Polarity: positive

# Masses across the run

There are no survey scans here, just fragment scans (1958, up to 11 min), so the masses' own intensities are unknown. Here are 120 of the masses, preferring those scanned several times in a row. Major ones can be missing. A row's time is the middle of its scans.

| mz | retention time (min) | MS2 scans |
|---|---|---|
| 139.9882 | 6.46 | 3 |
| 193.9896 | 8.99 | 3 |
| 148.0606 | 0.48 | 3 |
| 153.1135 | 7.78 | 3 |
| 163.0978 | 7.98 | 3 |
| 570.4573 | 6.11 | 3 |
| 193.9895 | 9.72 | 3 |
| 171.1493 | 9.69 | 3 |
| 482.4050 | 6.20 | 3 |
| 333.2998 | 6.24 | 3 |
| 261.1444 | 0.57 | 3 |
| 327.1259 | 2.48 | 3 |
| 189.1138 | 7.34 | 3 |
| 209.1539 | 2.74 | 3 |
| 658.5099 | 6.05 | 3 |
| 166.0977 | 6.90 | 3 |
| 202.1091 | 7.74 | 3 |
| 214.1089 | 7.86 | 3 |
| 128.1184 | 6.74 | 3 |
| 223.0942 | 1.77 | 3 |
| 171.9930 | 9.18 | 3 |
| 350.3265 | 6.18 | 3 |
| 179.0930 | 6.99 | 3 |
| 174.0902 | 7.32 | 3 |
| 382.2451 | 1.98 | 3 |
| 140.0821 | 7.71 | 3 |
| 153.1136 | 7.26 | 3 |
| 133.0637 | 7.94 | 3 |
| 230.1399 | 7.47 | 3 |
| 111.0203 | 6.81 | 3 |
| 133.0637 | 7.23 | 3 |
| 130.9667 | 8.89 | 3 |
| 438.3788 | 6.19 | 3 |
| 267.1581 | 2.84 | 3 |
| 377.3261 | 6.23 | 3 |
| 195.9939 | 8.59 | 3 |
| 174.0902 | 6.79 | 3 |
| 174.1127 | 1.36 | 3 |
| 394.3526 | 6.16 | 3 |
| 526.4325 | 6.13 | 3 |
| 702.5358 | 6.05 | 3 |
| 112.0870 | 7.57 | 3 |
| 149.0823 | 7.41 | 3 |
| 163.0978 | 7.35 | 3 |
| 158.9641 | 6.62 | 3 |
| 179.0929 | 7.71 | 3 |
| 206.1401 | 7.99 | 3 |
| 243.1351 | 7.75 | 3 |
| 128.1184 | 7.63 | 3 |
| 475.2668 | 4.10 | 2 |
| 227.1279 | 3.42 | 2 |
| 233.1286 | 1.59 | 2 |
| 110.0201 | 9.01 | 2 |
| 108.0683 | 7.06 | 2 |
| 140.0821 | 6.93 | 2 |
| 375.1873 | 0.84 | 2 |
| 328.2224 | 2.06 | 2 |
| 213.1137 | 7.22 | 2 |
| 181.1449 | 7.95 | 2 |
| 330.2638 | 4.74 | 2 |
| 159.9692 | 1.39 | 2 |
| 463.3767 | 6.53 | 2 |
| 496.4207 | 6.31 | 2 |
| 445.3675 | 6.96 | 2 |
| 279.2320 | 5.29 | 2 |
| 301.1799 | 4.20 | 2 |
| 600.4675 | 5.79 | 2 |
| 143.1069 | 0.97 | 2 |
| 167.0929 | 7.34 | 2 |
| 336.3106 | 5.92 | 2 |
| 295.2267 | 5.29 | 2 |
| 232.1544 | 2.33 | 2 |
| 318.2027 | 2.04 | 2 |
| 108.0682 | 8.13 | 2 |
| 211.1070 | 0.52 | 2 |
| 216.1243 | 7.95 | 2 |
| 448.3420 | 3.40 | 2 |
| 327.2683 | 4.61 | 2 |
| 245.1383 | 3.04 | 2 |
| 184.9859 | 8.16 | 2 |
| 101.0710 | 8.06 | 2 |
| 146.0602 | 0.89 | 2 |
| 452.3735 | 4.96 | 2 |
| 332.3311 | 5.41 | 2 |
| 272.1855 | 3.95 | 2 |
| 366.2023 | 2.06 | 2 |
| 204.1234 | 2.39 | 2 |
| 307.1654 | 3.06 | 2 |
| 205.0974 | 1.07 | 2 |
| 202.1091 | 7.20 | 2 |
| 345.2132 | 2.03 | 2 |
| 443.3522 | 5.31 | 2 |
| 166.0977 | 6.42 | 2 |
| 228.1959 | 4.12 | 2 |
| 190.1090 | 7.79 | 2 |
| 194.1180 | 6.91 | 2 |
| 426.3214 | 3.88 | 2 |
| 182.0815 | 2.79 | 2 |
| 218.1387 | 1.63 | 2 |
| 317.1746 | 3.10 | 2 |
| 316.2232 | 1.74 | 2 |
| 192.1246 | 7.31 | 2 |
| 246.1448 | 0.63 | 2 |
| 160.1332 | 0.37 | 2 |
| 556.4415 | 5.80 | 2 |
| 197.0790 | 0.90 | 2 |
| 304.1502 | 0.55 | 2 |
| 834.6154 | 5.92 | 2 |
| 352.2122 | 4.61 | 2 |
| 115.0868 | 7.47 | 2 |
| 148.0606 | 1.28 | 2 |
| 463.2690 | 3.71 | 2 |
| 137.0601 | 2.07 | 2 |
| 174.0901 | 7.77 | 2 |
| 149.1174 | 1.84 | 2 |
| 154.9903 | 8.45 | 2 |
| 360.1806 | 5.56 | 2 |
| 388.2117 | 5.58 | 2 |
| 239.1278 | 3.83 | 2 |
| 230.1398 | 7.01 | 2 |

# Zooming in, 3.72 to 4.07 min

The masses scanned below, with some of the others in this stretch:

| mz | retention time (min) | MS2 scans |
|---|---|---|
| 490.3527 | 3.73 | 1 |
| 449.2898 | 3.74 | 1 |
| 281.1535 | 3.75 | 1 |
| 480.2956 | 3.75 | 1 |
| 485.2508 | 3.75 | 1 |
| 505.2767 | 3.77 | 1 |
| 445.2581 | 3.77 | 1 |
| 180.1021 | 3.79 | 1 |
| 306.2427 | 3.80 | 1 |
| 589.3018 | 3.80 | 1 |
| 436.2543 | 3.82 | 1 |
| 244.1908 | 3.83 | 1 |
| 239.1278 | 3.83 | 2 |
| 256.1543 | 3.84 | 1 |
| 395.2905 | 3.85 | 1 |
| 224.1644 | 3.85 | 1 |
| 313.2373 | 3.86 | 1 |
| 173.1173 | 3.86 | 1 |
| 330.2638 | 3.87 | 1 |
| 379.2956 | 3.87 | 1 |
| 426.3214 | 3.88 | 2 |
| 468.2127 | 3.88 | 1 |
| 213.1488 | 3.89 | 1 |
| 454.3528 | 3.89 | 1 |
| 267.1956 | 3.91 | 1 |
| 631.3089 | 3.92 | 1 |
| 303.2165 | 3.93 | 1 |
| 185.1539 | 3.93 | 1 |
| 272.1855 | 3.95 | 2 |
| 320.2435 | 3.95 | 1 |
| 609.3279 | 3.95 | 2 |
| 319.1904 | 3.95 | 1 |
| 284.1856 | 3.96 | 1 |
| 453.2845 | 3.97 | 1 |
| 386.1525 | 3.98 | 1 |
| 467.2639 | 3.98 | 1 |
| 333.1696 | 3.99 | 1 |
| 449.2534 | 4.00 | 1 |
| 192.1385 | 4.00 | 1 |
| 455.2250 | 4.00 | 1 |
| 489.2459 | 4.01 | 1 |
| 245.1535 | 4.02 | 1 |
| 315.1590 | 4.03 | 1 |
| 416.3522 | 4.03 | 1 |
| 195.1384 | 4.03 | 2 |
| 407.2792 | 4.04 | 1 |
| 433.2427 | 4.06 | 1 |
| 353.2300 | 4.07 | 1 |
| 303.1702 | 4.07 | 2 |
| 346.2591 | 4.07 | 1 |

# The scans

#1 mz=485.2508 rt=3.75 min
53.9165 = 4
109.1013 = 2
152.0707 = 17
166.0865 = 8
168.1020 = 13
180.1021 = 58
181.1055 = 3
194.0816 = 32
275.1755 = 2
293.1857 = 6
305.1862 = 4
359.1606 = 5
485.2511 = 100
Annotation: Composition C26H38NaO7+; not identified further. Another ion of the same compound would help confirm this. Much of the strong signal is not assigned to this ion.

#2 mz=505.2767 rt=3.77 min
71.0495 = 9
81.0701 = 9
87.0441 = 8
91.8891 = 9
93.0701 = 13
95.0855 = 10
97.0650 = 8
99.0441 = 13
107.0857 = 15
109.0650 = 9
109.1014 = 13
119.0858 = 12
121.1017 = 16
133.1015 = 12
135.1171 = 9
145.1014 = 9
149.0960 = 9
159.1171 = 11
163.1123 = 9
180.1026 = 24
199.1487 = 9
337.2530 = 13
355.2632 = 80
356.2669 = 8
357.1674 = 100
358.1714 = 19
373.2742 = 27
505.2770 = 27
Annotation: Low-mass fragments fit 163.1123 C11H15O+, 159.1171 C12H15+, 149.0960 C10H13O+, 145.1014 C11H13+, 135.1171 C10H15+, 133.1015 C10H13+, 121.1017 C9H13+, 119.0858 C9H11+, 109.1014 C8H13+, 109.0650 C7H9O+, 107.0857 C8H11+, 99.0441 C5H7O2+, 97.0650 C6H9O+, 95.0855 C7H11+, 93.0701 C7H9+, 87.0441 C4H7O2+, 81.0701 C6H9+, 71.0495 C4H7O+. Formula: undetermined. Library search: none.

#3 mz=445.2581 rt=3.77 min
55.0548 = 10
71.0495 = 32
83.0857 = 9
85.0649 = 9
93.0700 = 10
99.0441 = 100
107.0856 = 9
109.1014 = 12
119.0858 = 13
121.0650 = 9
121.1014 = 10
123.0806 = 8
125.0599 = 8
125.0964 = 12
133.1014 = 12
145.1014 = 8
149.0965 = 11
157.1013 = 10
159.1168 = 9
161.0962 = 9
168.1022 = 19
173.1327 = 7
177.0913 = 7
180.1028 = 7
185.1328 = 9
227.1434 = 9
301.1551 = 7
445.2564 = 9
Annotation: Tentative composition C26H37O6+. Confidence 0.62.
Peaks: 445.2564 = precursor; 227.1434 = C16H19O+; 185.1328 = C14H17+; 177.0913 = C11H13O2+; 173.1327 = C13H17+; 161.0962 = C11H13O+; 159.1168 = C12H15+; 157.1013 = C12H13+; 149.0965 = C10H13O+; 145.1014 = C11H13+; 133.1014 = C10H13+; 125.0964 = C8H13O+; 125.0599 = C7H9O2+; 123.0806 = C8H11O+; 121.1014 = C9H13+; 121.0650 = C8H9O+; 119.0858 = C9H11+; 109.1014 = C8H13+; 107.0856 = C8H11+; 99.0441 = C5H7O2+; 93.0700 = C7H9+; 85.0649 = C5H9O+; 83.0857 = C6H11+; 71.0495 = C4H7O+; 55.0548 = C4H7+

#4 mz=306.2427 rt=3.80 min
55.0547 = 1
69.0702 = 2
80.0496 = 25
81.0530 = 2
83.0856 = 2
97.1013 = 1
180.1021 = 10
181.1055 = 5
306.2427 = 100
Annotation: Composition C19H32NO2+; not identified further. Confidence 1.00.
Peaks: 306.2427 = precursor; 180.1021 = C10H14NO2+; 97.1013 = C7H13+; 83.0856 = C6H11+; 80.0496 = C5H6N+; 69.0702 = C5H9+; 55.0547 = C4H7+

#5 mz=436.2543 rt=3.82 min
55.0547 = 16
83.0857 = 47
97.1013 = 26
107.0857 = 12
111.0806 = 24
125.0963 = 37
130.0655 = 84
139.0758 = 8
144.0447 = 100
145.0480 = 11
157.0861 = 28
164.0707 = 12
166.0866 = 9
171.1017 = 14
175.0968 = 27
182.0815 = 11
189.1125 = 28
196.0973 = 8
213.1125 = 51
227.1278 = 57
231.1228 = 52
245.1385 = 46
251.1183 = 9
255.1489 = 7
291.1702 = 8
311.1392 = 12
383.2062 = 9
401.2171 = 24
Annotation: Composition C20H38NO9+; not identified further. Confidence 0.98.
Peaks: 401.2171 = C20H33O8+ (H2O + NH3 lost); 383.2062 = C20H31O7+ (2 H2O + NH3 lost); 245.1385 = C12H21O5+; 231.1228 = C11H19O5+; 227.1278 = C12H19O4+; 213.1125 = C11H17O4+; 196.0973 = C10H14NO3+; 189.1125 = C9H17O4+; 182.0815 = C9H12NO3+; 175.0968 = C8H15O4+; 171.1017 = C9H15O3+; 166.0866 = C9H12NO2+; 164.0707 = C9H10NO2+; 157.0861 = C8H13O3+; 139.0758 = C8H11O2+; 125.0963 = C8H13O+; 111.0806 = C7H11O+; 107.0857 = C8H11+; 97.1013 = C7H13+; 83.0857 = C6H11+; 55.0547 = C4H7+

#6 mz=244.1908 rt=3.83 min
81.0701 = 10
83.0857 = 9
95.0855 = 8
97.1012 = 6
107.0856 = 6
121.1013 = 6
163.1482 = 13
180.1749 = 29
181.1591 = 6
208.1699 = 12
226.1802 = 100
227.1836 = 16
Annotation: C13H26NO3+; most likely C13H25NO3 as [M+H]+. No structure assigned. Confidence 0.98.
Peaks: 226.1802 = C13H24NO2+ (H2O lost); 208.1699 = C13H22NO+ (2 H2O lost); 181.1591 = C12H21O+ (CH5NO2 lost); 180.1749 = C12H22N+ (CH2O2 + H2O lost); 163.1482 = C12H19+; 121.1013 = C9H13+; 107.0856 = C8H11+; 97.1012 = C7H13+; 95.0855 = C7H11+; 83.0857 = C6H11+; 81.0701 = C6H9+
Chance of each structure for C13H25NO3 [M+H]+: 13-amino-13-oxotridecanoic acid, NC(=O)CCCCCCCCCCCC(=O)O (in silico), p=0.21; not listed, p=0.79

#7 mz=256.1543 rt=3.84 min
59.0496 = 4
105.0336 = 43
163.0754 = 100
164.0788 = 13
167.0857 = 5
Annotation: Composition C13H22NO4+; not identified further. Confidence 1.00. Class: Benzene and substituted derivatives.
Peaks: 167.0857 = C13H11+; 163.0754 = C10H11O2+; 105.0336 = C7H5O+; 59.0496 = C3H7O+

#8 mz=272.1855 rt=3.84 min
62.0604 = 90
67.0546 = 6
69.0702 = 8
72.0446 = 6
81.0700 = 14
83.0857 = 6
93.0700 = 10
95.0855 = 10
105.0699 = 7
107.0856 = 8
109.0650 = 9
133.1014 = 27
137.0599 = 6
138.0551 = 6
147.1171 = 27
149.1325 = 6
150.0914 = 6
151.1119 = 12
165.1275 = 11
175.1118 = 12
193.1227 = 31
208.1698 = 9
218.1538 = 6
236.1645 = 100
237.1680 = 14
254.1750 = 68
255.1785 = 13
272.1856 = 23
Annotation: A weak lead: NAE 12:2;O2, C14H25NO4, [M+H]+. Confidence 0.52.
Peaks: 272.1856 = precursor; 254.1750 = C14H24NO3+ (H2O lost); 236.1645 = C14H22NO2+ (2 H2O lost); 218.1538 = C14H20NO+ (3 H2O lost); 208.1698 = C13H22NO+ (CH2O2 + H2O lost); 193.1227 = C12H17O2+; 175.1118 = C12H15O+; 165.1275 = C11H17O+; 151.1119 = C10H15O+; 149.1325 = C11H17+; 147.1171 = C11H15+; 138.0551 = C7H8NO2+; 137.0599 = C8H9O2+; 133.1014 = C10H13+; 109.0650 = C7H9O+; 107.0856 = C8H11+; 105.0699 = C8H9+; 95.0855 = C7H11+; 93.0700 = C7H9+; 83.0857 = C6H11+; 81.0700 = C6H9+; 72.0446 = C3H6NO+; 69.0702 = C5H9+; 67.0546 = C5H7+; 62.0604 = C2H8NO+

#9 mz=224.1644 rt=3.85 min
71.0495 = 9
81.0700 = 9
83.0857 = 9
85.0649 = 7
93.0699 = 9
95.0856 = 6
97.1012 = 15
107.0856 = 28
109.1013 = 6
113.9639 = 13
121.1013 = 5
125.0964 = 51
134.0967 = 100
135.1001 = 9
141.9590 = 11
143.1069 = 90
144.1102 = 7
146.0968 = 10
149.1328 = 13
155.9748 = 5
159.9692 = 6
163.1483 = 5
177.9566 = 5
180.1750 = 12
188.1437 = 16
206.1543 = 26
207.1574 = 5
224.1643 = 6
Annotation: Composition C13H22NO2+; not identified further. Confidence 1.00.
Peaks: 224.1643 = precursor; 206.1543 = C13H20NO+ (H2O lost); 188.1437 = C13H18N+ (2 H2O lost); 180.1750 = C12H22N+ (CO2 lost); 163.1483 = C12H19+ (CH3NO2 lost); 149.1328 = C11H17+ (C2H5NO2 lost); 146.0968 = C10H12N+; 143.1069 = C8H15O2+ (C5H7N lost); 134.0967 = C9H12N+ (C4H10O2 lost); 125.0964 = C8H13O+ (C5H9NO lost); 121.1013 = C9H13+; 109.1013 = C8H13+; 107.0856 = C8H11+; 97.1012 = C7H13+; 95.0856 = C7H11+; 93.0699 = C7H9+; 85.0649 = C5H9O+; 83.0857 = C6H11+; 81.0700 = C6H9+; 71.0495 = C4H7O+

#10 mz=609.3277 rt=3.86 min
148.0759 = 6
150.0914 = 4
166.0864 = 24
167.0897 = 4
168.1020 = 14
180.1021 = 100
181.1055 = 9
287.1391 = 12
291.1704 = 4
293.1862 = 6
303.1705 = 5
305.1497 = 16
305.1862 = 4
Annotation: Composition C33H45N4O7+; not identified further. Confidence 0.99.
Peaks: 305.1862 = C17H25N2O3+; 305.1497 = C16H21N2O4+; 303.1705 = C17H23N2O3+; 293.1862 = C16H25N2O3+; 291.1704 = C16H23N2O3+; 287.1391 = C16H19N2O3+; 180.1021 = C10H14NO2+; 168.1020 = C9H14NO2+; 166.0864 = C9H12NO2+; 150.0914 = C9H12NO+; 148.0759 = C9H10NO+

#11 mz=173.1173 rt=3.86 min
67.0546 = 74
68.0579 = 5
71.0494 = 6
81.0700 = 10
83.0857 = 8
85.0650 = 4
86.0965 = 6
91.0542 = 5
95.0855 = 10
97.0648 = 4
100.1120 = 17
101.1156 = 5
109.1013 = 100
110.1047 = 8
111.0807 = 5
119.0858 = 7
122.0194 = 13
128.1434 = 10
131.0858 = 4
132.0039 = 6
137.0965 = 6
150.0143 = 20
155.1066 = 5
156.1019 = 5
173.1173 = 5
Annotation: C9H17O3+; most likely C9H16O3 as [M+H]+. No structure assigned. Confidence 0.94.
Peaks: 173.1173 = precursor; 155.1066 = C9H15O2+ (H2O lost); 137.0965 = C9H13O+ (2 H2O lost); 119.0858 = C9H11+ (3 H2O lost); 111.0807 = C7H11O+ (C2H6O2 lost); 109.1013 = C8H13+ (CH2O2 + H2O lost); 97.0648 = C6H9O+ (C3H8O2 lost); 95.0855 = C7H11+ (C2H6O3 lost); 91.0542 = C7H7+; 85.0650 = C5H9O+ (C4H8O2 lost); 83.0857 = C6H11+ (C3H6O3 lost); 81.0700 = C6H9+ (C3H8O3 lost); 71.0494 = C4H7O+; 67.0546 = C5H7+

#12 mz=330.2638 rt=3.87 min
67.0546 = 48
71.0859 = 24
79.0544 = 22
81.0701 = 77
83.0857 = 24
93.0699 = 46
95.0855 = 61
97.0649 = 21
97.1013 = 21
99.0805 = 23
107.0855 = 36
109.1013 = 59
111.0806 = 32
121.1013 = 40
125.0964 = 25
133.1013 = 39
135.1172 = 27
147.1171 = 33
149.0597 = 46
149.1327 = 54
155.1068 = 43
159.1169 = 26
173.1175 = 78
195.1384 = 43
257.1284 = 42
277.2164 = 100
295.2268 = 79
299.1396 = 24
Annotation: C18H36NO4+; most likely C18H32O4 as [M+NH4]+. No structure assigned. Confidence 0.96.
Peaks: 295.2268 = C18H31O3+ (H2O + NH3 lost); 277.2164 = C18H29O2+ (2 H2O + NH3 lost); 173.1175 = C9H17O3+; 159.1169 = C12H15+; 155.1068 = C9H15O2+; 149.1327 = C11H17+; 149.0597 = C9H9O2+; 147.1171 = C11H15+; 135.1172 = C10H15+; 133.1013 = C10H13+; 125.0964 = C8H13O+; 121.1013 = C9H13+; 111.0806 = C7H11O+; 109.1013 = C8H13+; 107.0855 = C8H11+; 99.0805 = C6H11O+; 97.1013 = C7H13+; 97.0649 = C6H9O+; 95.0855 = C7H11+; 93.0699 = C7H9+; 83.0857 = C6H11+; 81.0701 = C6H9+; 79.0544 = C6H7+; 71.0859 = C5H11+; 67.0546 = C5H7+

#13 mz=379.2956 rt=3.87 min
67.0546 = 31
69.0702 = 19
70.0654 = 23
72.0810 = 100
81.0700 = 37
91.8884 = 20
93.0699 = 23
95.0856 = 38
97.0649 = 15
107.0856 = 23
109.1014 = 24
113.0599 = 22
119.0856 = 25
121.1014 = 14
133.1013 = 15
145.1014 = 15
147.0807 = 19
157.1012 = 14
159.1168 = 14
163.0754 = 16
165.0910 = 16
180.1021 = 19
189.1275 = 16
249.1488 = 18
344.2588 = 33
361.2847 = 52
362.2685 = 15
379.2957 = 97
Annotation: C22H39N2O3+; most likely C22H38N2O3 as [M+H]+. No structure assigned. Confidence 0.79.
Peaks: 379.2957 = precursor; 362.2685 = C22H36NO3+ (NH3 lost); 361.2847 = C22H37N2O2+ (H2O lost); 344.2588 = C22H34NO2+ (H2O + NH3 lost); 249.1488 = C15H21O3+; 189.1275 = C13H17O+; 180.1021 = C10H14NO2+; 165.0910 = C10H13O2+; 163.0754 = C10H11O2+; 159.1168 = C12H15+; 157.1012 = C12H13+; 147.0807 = C10H11O+; 145.1014 = C11H13+; 133.1013 = C10H13+; 121.1014 = C9H13+; 119.0856 = C9H11+; 113.0599 = C6H9O2+; 109.1014 = C8H13+; 107.0856 = C8H11+; 97.0649 = C6H9O+; 95.0856 = C7H11+; 93.0699 = C7H9+; 81.0700 = C6H9+; 72.0810 = C4H10N+; 70.0654 = C4H8N+; 69.0702 = C5H9+; 67.0546 = C5H7+

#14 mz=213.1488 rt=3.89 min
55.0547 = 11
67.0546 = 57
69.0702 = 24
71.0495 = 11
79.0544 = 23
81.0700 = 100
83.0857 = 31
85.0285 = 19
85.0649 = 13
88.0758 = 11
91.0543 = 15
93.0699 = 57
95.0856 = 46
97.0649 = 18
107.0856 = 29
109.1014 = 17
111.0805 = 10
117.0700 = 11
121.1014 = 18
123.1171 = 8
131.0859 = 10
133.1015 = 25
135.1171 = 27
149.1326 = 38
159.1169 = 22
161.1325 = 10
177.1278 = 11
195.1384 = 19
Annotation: Composition C12H21O3+; not identified further. Confidence 1.00.
Peaks: 195.1384 = C12H19O2+ (H2O lost); 177.1278 = C12H17O+ (2 H2O lost); 159.1169 = C12H15+ (3 H2O lost); 149.1326 = C11H17+ (CH2O2 + H2O lost); 135.1171 = C10H15+ (C2H6O3 lost); 133.1015 = C10H13+; 131.0859 = C10H11+; 123.1171 = C9H15+ (C3H6O3 lost); 121.1014 = C9H13+ (C3H8O3 lost); 117.0700 = C9H9+; 111.0805 = C7H11O+; 109.1014 = C8H13+; 107.0856 = C8H11+; 97.0649 = C6H9O+; 95.0856 = C7H11+; 93.0699 = C7H9+; 91.0543 = C7H7+; 85.0649 = C5H9O+; 85.0285 = C4H5O2+; 83.0857 = C6H11+; 81.0700 = C6H9+; 79.0544 = C6H7+; 71.0495 = C4H7O+; 69.0702 = C5H9+; 67.0546 = C5H7+; 55.0547 = C4H7+

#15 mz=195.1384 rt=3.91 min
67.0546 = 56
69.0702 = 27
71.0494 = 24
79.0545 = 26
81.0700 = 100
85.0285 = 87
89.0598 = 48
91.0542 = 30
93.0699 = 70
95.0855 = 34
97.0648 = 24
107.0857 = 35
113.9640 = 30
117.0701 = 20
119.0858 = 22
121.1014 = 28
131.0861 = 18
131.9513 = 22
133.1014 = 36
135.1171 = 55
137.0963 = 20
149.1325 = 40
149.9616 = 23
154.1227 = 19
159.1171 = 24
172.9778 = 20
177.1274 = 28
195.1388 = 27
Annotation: Composition C12H19O2+; not identified further. Confidence 1.00.
Peaks: 195.1388 = precursor; 177.1274 = C12H17O+ (H2O lost); 159.1171 = C12H15+ (2 H2O lost); 149.1325 = C11H17+ (CH2O2 lost); 137.0963 = C9H13O+ (C3H6O lost); 135.1171 = C10H15+ (C2H4O2 lost); 133.1014 = C10H13+ (C2H6O2 lost); 131.0861 = C10H11+; 121.1014 = C9H13+ (C3H6O2 lost); 119.0858 = C9H11+ (C3H8O2 lost); 117.0701 = C9H9+; 107.0857 = C8H11+ (C4H8O2 lost); 97.0648 = C6H9O+ (C6H10O lost); 95.0855 = C7H11+; 93.0699 = C7H9+; 91.0542 = C7H7+; 85.0285 = C4H5O2+; 81.0700 = C6H9+; 79.0545 = C6H7+; 71.0494 = C4H7O+; 69.0702 = C5H9+; 67.0546 = C5H7+

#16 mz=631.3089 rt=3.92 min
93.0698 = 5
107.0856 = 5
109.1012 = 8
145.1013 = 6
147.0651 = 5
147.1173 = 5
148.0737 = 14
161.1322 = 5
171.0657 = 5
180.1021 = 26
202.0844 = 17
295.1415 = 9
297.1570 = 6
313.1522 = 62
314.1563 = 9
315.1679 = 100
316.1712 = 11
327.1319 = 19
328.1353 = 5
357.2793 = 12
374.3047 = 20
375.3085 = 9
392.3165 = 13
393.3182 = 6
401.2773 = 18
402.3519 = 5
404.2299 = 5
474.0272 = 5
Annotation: Tentative composition C33H44N4NaO7+. Another ion of the same compound would help confirm this. Confidence 0.64.
Peaks: 404.2299 = C23H31N3NaO2+; 357.2793 = C24H37O2+; 327.1319 = C16H20N2NaO4+; 315.1679 = C16H24N2NaO3+; 313.1522 = C16H22N2NaO3+; 295.1415 = C16H20N2NaO2+; 202.0844 = C10H13NNaO2+; 180.1021 = C10H14NO2+; 161.1322 = C12H17+; 148.0737 = C7H11NNaO+; 147.1173 = C11H15+; 145.1013 = C11H13+; 109.1012 = C8H13+; 107.0856 = C8H11+; 93.0698 = C7H9+

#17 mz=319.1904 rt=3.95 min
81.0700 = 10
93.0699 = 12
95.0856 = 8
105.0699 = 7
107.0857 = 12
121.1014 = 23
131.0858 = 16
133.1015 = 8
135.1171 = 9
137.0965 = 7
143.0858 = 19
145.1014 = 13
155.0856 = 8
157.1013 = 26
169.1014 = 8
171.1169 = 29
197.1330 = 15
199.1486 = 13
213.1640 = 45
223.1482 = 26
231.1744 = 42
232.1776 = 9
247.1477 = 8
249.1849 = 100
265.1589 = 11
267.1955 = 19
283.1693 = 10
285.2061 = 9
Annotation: Composition C19H27O4+; not identified further. Confidence 1.00.
Peaks: 283.1693 = C19H23O2+ (2 H2O lost); 265.1589 = C19H21O+ (3 H2O lost); 249.1849 = C16H25O2+ (C3H2O2 lost); 247.1477 = C19H19+; 231.1744 = C16H23O+ (C3H4O3 lost); 223.1482 = C17H19+; 213.1640 = C16H21+; 199.1486 = C15H19+; 197.1330 = C15H17+; 171.1169 = C13H15+; 169.1014 = C13H13+; 157.1013 = C12H13+; 155.0856 = C12H11+; 145.1014 = C11H13+; 143.0858 = C11H11+; 137.0965 = C9H13O+; 135.1171 = C10H15+; 133.1015 = C10H13+; 131.0858 = C10H11+; 121.1014 = C9H13+; 107.0857 = C8H11+; 105.0699 = C8H9+; 95.0856 = C7H11+; 93.0699 = C7H9+; 81.0700 = C6H9+

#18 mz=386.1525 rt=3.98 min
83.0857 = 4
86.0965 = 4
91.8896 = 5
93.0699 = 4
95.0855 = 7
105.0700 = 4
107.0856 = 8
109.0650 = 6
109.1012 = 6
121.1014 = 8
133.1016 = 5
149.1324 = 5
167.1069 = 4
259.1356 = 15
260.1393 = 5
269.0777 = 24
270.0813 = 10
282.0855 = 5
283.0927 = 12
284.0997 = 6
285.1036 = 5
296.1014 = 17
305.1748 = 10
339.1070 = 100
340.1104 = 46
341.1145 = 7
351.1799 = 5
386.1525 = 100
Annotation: Low-mass fragments fit 149.1324 C11H17+, 121.1014 C9H13+, 109.1012 C8H13+, 109.0650 C7H9O+, 107.0856 C8H11+, 95.0855 C7H11+. Formula: undetermined. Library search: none.

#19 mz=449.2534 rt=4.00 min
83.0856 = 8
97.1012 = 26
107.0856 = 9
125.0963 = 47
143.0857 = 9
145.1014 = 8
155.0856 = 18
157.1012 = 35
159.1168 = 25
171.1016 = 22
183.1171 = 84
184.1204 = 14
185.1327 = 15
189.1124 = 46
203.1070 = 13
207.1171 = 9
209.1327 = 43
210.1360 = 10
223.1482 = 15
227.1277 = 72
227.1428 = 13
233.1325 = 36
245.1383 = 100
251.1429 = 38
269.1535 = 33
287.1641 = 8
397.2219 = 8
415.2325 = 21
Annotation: Tentative composition C25H37O7+. Confidence 0.78.
Peaks: 397.2219 = C21H33O7+ (C4H4 lost); 287.1641 = C18H23O3+; 269.1535 = C18H21O2+; 245.1383 = C12H21O5+; 233.1325 = C18H17+; 227.1428 = C16H19O+; 227.1277 = C12H19O4+; 223.1482 = C17H19+; 209.1327 = C16H17+; 207.1171 = C16H15+; 203.1070 = C13H15O2+; 189.1124 = C9H17O4+; 185.1327 = C14H17+; 183.1171 = C14H15+; 171.1016 = C9H15O3+; 159.1168 = C12H15+; 157.1012 = C12H13+; 155.0856 = C12H11+; 145.1014 = C11H13+; 143.0857 = C11H11+; 125.0963 = C8H13O+; 107.0856 = C8H11+; 97.1012 = C7H13+; 83.0856 = C6H11+

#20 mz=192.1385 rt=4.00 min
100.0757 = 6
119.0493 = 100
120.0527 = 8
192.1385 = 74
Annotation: Composition C12H18NO+; not identified further. Confidence 1.00.
Peaks: 192.1385 = precursor; 119.0493 = C8H7O+ (C4H11N lost); 100.0757 = C5H10NO+ (C7H8 lost)

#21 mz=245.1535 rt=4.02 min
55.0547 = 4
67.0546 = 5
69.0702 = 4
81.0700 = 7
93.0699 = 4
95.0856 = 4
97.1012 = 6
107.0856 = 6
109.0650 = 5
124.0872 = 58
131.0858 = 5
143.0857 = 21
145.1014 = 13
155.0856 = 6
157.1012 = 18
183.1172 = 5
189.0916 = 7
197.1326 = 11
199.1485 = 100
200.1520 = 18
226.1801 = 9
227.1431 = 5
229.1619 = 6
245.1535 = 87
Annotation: C16H21O2+; most likely C16H20O2 as [M+H]+. No structure assigned. Confidence 0.76.
Peaks: 245.1535 = precursor; 227.1431 = C16H19O+ (H2O lost); 199.1485 = C15H19+ (CH2O2 lost); 197.1326 = C15H17+ (CH4O2 lost); 189.0916 = C12H13O2+ (C4H8 lost); 183.1172 = C14H15+ (C2H6O2 lost); 157.1012 = C12H13+ (C4H8O2 lost); 155.0856 = C12H11+ (C4H10O2 lost); 145.1014 = C11H13+; 143.0857 = C11H11+; 131.0858 = C10H11+; 109.0650 = C7H9O+; 107.0856 = C8H11+; 97.1012 = C7H13+; 95.0856 = C7H11+; 93.0699 = C7H9+; 81.0700 = C6H9+; 69.0702 = C5H9+; 67.0546 = C5H7+; 55.0547 = C4H7+
Chance of each structure for C16H20O2 [M+H]+: Fenestrel, CCC1C(c2ccccc2)=CCC(C(=O)O)C1C, p=0.32; not listed, p=0.68

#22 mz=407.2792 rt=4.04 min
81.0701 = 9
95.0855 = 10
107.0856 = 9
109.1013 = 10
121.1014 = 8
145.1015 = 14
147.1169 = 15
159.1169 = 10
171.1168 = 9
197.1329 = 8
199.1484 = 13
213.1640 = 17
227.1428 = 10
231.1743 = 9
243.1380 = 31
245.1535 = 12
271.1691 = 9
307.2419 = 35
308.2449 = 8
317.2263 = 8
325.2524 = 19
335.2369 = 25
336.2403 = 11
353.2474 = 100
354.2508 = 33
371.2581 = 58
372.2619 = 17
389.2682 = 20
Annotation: [M+H]+, C24H38O5, CC(CCC(=O)O)C1CCC2C3C(O)CC4CC(O)CCC4(C)C3CC(=O)C12C, 3-alpha-7-beta-12-keto [level 2].
Peaks: 389.2682 = C24H37O4+ (H2O lost); 371.2581 = C24H35O3+ (2 H2O lost); 353.2474 = C24H33O2+ (3 H2O lost); 335.2369 = C24H31O+; 325.2524 = C23H33O+; 317.2263 = C24H29+; 307.2419 = C23H31+; 245.1535 = C16H21O2+; 231.1743 = C16H23O+; 213.1640 = C16H21+; 199.1484 = C15H19+; 197.1329 = C15H17+; 171.1168 = C13H15+; 159.1169 = C12H15+; 147.1169 = C11H15+; 145.1015 = C11H13+; 121.1014 = C9H13+; 109.1013 = C8H13+; 107.0856 = C8H11+; 95.0855 = C7H11+; 81.0701 = C6H9+

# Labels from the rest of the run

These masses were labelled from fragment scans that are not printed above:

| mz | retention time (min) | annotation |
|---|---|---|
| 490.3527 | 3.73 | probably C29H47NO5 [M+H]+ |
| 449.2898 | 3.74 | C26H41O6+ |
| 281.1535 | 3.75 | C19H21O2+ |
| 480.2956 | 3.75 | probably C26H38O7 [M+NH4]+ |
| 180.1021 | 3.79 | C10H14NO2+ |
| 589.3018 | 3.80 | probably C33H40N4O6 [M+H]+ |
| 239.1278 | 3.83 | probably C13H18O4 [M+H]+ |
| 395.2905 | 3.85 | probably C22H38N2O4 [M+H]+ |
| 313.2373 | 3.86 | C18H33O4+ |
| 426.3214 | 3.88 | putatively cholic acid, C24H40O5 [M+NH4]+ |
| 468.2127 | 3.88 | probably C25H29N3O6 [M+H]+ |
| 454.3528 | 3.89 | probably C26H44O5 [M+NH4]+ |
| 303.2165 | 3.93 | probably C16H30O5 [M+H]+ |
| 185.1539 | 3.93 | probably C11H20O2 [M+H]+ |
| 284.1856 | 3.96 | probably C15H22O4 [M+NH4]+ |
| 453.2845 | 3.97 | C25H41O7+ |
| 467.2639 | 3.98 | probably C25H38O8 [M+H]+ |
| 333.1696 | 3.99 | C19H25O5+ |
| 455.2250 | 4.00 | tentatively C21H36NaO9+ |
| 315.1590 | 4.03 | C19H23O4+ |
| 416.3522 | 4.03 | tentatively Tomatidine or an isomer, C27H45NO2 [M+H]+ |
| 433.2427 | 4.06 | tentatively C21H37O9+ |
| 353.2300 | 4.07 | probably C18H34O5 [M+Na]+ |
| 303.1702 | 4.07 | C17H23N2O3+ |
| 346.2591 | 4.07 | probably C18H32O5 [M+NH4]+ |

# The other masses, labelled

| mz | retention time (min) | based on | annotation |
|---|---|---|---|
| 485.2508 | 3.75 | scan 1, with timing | probably [M+Na]+ of the molecule that gives 480.2956 (C26H38O7) |
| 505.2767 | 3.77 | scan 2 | not assigned |
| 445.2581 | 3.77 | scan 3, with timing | probably [M+H-H2O]+ of the molecule that gives 480.2956 (C26H38O7) |
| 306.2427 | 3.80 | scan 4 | C19H32NO2+ |
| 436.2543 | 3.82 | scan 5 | C20H38NO9+ |
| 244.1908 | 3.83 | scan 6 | probably C13H25NO3 [M+H]+ |
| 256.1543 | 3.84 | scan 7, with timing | probably [M+NH4]+ of the molecule that gives 239.1278 (C13H18O4) |
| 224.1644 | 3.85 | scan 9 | C13H22NO2+ |
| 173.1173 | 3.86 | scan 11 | probably C9H16O3 [M+H]+ |
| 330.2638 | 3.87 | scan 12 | probably C18H32O4 [M+NH4]+ |
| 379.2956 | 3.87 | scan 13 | probably C22H38N2O3 [M+H]+ |
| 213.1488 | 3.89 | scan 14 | C12H21O3+ |
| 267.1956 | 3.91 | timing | probably [M+H-2H2O]+ of the molecule that gives 303.2165 (C16H30O5) |
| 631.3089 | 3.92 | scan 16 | tentatively C33H44N4NaO7+ |
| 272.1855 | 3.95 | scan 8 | tentatively NAE 12:2;O2, C14H25NO4 [M+H]+ |
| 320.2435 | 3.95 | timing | probably [M+NH4]+ of the molecule that gives 303.2165 (C16H30O5) |
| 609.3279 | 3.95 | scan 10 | C33H45N4O7+ |
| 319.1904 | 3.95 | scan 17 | C19H27O4+ |
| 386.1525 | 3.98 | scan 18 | not assigned |
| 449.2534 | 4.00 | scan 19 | tentatively C25H37O7+ |
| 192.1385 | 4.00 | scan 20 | C12H18NO+ |
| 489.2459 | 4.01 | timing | probably [M+Na]+ of the molecule that gives 467.2639 (C25H38O8) |
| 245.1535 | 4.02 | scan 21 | probably C16H20O2 [M+H]+ |
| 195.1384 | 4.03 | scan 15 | C12H19O2+ |
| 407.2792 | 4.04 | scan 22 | putatively 3-alpha-7-beta-12-keto, C24H38O5 [M+H]+ |

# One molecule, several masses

- At 3.75 min, 3 masses probably come from one molecule, C26H38O7: 480.2956 [M+NH4]+, 485.2508 [M+Na]+ and 445.2581 [M+H-H2O]+.
- At 3.83 min, 2 masses probably come from one molecule, C13H18O4: 239.1278 [M+H]+ and 256.1543 [M+NH4]+.
- At 3.93 min, 3 masses probably come from one molecule, C16H30O5: 303.2165 [M+H]+, 320.2435 [M+NH4]+ and 267.1956 [M+H-2H2O]+.
- At 3.98 min, 2 masses probably come from one molecule, C25H38O8: 467.2639 [M+H]+ and 489.2459 [M+Na]+.